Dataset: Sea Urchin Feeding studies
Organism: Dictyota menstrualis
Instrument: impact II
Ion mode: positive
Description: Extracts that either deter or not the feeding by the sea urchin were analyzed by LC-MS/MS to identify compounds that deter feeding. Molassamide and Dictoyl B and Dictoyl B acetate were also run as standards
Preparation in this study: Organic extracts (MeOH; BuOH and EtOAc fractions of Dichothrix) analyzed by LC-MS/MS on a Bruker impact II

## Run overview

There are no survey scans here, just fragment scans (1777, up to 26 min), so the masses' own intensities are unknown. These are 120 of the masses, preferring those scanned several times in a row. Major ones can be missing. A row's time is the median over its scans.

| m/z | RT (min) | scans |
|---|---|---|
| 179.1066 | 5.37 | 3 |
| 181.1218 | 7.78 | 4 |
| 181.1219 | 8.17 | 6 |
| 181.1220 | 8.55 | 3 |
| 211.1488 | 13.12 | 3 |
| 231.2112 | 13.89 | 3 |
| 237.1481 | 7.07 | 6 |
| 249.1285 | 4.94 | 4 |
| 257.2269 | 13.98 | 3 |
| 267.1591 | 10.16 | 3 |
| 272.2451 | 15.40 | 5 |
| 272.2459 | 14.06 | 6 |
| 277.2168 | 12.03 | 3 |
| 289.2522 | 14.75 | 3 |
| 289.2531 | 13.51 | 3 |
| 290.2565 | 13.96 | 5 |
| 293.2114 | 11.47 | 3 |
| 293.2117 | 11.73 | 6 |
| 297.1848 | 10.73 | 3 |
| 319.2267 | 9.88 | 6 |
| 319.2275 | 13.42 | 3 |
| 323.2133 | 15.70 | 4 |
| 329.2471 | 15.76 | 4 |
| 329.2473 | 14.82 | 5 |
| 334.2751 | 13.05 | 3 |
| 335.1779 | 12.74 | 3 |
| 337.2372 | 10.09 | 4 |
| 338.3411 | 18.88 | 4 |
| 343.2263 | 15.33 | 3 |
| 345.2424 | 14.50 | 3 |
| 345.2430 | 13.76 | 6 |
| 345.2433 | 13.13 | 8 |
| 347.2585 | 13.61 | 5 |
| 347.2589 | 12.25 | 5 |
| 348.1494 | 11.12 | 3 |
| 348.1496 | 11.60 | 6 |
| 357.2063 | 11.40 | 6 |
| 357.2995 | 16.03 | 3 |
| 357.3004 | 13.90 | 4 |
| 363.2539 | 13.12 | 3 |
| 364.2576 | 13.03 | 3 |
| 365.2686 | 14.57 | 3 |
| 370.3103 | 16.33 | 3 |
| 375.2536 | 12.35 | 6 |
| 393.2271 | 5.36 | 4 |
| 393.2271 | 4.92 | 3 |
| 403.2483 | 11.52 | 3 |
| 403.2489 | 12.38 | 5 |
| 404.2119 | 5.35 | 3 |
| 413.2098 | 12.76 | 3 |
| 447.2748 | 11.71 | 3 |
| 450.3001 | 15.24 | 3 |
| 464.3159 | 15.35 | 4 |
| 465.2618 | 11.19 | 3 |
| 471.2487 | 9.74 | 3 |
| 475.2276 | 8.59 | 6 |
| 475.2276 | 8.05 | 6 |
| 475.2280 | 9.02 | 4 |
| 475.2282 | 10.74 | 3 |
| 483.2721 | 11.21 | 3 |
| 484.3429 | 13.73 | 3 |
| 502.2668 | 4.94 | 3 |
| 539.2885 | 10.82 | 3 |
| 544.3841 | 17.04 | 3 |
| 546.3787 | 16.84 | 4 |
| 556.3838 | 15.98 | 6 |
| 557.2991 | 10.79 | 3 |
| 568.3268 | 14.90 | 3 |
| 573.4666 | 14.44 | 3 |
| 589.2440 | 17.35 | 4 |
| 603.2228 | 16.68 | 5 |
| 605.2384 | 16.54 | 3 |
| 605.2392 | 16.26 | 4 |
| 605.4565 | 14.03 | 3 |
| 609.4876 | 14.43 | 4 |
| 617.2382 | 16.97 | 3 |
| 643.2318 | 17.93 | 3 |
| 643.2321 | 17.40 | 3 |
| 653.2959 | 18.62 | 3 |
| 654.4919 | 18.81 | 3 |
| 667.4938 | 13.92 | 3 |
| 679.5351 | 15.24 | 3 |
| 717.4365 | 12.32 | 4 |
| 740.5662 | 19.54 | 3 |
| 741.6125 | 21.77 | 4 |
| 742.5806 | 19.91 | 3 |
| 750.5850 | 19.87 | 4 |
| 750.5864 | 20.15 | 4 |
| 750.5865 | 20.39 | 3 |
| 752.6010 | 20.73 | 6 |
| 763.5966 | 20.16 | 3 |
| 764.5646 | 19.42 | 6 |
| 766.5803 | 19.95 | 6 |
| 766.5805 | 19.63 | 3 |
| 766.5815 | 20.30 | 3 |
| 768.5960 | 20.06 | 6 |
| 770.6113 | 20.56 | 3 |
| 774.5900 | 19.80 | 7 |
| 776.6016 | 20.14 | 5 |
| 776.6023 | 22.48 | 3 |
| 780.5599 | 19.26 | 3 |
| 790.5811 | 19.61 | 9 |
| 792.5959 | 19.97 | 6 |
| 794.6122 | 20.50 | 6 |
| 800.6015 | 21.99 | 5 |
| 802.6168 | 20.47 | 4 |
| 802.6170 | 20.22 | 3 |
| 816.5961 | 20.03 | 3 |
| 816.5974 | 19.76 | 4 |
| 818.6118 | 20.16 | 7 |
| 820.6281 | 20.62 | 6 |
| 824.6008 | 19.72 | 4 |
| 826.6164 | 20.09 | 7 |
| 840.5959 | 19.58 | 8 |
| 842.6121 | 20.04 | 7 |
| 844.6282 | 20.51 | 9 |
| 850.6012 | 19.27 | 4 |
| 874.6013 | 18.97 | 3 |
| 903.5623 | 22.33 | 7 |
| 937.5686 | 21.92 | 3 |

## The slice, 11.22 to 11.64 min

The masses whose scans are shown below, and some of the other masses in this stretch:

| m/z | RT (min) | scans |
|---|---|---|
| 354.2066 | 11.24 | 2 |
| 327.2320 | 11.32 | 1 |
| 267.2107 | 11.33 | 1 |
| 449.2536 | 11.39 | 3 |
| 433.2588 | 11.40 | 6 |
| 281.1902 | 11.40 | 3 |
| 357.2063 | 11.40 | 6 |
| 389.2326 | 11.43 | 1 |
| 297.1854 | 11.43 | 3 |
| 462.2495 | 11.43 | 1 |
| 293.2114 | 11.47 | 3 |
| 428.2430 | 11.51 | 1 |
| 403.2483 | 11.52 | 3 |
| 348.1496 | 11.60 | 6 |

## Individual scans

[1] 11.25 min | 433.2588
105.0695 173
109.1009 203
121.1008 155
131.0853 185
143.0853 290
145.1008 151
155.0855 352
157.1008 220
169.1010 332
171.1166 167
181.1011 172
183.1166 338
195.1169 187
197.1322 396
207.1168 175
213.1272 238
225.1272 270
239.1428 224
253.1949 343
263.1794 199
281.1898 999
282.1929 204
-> The ion is C25H37O6+.

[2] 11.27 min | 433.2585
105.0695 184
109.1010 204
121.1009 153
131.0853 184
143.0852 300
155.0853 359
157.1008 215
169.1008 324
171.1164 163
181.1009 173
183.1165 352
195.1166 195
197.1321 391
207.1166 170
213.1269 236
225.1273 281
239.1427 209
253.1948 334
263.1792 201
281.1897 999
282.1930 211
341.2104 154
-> The ion is C25H37O6+.

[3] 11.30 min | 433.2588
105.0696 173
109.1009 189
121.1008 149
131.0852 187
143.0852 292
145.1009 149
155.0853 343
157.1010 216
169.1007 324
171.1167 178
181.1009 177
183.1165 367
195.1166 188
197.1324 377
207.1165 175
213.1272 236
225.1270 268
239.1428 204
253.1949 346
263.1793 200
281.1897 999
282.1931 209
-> The ion is C25H37O6+.

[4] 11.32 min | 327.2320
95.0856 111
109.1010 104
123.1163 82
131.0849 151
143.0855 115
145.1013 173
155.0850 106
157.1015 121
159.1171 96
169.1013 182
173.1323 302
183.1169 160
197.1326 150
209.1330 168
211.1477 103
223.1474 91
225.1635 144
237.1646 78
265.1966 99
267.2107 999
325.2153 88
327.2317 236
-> The ion is C22H31O2+.

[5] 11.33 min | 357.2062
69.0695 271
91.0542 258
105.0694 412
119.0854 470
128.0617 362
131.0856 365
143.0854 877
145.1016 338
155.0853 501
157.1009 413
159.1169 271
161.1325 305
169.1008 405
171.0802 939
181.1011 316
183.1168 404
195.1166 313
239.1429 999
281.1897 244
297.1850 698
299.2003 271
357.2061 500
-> Assigned product ions: 239.1429 C17H19O+, 171.0802 C12H11O+. The ion is C22H29O4+.

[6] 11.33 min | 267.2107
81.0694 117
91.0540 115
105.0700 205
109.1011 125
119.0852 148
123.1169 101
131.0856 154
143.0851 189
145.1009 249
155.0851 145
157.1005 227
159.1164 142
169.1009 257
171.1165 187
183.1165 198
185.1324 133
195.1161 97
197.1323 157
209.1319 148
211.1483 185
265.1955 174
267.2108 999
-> Assigned ions: 211.1483 C16H19+, 143.0851 C11H11+, 105.0700 C8H9+. The ion is C20H27+.

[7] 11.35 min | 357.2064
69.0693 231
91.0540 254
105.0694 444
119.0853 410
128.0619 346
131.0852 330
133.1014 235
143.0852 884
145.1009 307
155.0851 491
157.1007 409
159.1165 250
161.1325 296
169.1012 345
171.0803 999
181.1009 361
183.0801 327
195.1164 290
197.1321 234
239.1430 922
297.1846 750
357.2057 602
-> The ion is C22H29O4+.

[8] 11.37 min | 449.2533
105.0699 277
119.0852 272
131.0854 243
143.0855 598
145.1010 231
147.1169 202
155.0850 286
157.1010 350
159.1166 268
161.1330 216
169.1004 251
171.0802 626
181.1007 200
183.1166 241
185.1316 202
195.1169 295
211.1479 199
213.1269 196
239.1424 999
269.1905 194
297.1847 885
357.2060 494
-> The ion is C25H37O7+.

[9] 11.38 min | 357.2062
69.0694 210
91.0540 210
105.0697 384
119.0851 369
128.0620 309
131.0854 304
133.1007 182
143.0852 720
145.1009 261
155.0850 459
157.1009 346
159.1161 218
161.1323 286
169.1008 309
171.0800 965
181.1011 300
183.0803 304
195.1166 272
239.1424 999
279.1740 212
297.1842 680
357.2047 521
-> The ion is C22H29O4+.

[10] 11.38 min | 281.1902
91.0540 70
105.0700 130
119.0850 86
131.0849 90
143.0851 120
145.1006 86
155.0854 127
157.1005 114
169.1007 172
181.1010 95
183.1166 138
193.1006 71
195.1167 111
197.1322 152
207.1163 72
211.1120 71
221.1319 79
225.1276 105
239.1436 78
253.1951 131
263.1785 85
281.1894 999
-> The ion is C20H25O+.

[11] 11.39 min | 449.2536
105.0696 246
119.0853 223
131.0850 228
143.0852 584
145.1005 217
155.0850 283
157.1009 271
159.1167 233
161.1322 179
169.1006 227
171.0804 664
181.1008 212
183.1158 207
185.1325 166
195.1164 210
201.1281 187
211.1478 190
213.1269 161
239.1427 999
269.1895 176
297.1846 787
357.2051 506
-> The ion is C25H37O7+.

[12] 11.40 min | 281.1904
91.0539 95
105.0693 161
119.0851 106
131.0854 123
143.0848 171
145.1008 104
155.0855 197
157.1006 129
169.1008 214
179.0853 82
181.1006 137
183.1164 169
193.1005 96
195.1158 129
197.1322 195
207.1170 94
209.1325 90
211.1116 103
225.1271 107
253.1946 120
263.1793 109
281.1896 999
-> The ion is C20H25O+.

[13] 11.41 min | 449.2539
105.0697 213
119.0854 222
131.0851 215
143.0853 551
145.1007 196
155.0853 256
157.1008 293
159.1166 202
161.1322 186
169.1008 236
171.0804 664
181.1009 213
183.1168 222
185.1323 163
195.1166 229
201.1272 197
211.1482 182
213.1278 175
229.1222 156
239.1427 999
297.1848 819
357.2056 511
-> The ion is C25H37O7+.

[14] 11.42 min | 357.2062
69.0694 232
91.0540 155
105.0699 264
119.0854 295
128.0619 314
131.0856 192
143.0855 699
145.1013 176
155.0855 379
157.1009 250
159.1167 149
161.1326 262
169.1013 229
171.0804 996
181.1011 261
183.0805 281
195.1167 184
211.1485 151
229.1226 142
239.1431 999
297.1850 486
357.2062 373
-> The ion is C22H29O4+.

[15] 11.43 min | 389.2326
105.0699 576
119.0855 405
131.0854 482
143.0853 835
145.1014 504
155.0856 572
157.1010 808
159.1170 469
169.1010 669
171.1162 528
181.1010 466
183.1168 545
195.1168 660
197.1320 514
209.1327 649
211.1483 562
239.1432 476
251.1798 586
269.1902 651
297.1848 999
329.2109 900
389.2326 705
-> The ion is C23H33O5+.

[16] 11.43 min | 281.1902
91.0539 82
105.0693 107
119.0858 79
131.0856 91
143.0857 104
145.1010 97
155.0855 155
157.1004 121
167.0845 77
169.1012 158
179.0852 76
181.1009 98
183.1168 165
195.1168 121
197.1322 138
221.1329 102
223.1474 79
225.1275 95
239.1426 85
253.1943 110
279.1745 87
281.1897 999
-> The ion is C20H25O+.

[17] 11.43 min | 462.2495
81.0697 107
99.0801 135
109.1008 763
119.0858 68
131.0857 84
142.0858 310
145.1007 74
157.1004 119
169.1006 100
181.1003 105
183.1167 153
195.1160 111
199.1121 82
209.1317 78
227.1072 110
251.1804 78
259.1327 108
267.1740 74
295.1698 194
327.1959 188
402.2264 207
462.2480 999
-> Mass differences fit C2H4O2 to 402.2264. Low-mass fragments fit 119.0858 C9H11+, 109.1008 C8H13+, 99.0801 C6H11O+, 81.0697 C6H9+. Ranked ion formulas (unconfirmed): C25H36NO7+ 0.40. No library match.

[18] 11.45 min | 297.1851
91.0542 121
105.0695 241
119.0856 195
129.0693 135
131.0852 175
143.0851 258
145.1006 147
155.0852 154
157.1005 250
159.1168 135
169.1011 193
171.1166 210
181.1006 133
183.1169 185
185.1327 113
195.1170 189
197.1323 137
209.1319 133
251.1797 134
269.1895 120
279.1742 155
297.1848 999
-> Fragment formulas: 195.1170 C15H15+, 143.0851 C11H11+, 119.0856 C9H11+, 105.0695 C8H9+. The ion is C20H25O2+.

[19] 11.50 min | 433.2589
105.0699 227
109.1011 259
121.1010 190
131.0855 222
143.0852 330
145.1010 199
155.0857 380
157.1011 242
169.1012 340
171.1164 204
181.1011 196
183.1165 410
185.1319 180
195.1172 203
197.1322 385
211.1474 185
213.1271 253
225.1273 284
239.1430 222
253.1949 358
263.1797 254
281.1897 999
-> The ion is C25H37O6+.

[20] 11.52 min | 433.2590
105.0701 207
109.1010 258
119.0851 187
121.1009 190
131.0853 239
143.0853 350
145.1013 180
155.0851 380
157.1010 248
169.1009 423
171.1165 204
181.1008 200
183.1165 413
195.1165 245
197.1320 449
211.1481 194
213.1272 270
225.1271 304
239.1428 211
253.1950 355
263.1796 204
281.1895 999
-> Assigned ions: 281.1895 C20H25O+, 197.1320 C15H17+, 155.0851 C12H11+. The ion is C25H37O6+.

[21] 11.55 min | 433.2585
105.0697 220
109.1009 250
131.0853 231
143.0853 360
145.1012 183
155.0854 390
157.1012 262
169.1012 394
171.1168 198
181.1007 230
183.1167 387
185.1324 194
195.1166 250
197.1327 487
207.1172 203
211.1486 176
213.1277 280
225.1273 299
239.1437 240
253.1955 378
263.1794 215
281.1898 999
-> The ion is C25H37O6+.

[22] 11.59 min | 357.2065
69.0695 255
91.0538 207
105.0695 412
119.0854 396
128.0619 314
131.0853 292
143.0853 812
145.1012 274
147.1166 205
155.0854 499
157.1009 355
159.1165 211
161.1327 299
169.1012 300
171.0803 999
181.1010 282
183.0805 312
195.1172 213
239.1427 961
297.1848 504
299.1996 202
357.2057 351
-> The ion is C22H29O4+.

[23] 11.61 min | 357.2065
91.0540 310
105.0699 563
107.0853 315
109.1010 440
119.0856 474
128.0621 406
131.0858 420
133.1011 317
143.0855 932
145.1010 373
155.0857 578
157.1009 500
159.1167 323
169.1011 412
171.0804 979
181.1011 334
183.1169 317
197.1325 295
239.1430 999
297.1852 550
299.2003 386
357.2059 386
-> Peaks explained: 297.1852 C20H25O2+, 239.1430 C17H19O+, 171.0804 C12H11O+, 155.0857 C12H11+, 143.0855 C11H11+, 105.0699 C8H9+. The ion is C22H29O4+.

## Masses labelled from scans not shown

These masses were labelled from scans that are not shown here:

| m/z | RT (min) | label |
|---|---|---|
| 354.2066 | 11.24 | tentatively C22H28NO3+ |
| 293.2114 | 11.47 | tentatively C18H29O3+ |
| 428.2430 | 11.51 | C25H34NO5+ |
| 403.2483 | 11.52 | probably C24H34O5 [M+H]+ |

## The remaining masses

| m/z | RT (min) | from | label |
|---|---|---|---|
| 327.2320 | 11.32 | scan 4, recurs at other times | C22H31O2+ (perhaps background, or a peak's tail) |
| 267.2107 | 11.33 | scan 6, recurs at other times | C20H27+ (perhaps background, or a peak's tail) |
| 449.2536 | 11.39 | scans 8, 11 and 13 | C25H37O7+ |
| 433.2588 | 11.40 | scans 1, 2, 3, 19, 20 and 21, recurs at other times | C25H37O6+ (perhaps background, or a peak's tail) |
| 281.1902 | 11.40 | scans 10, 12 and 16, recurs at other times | C20H25O+ (perhaps background, or a peak's tail) |
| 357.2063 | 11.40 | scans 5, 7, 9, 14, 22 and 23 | C22H29O4+ |
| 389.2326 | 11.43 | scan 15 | C23H33O5+ |
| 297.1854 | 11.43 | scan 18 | C20H25O2+ |
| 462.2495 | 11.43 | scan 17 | unknown |
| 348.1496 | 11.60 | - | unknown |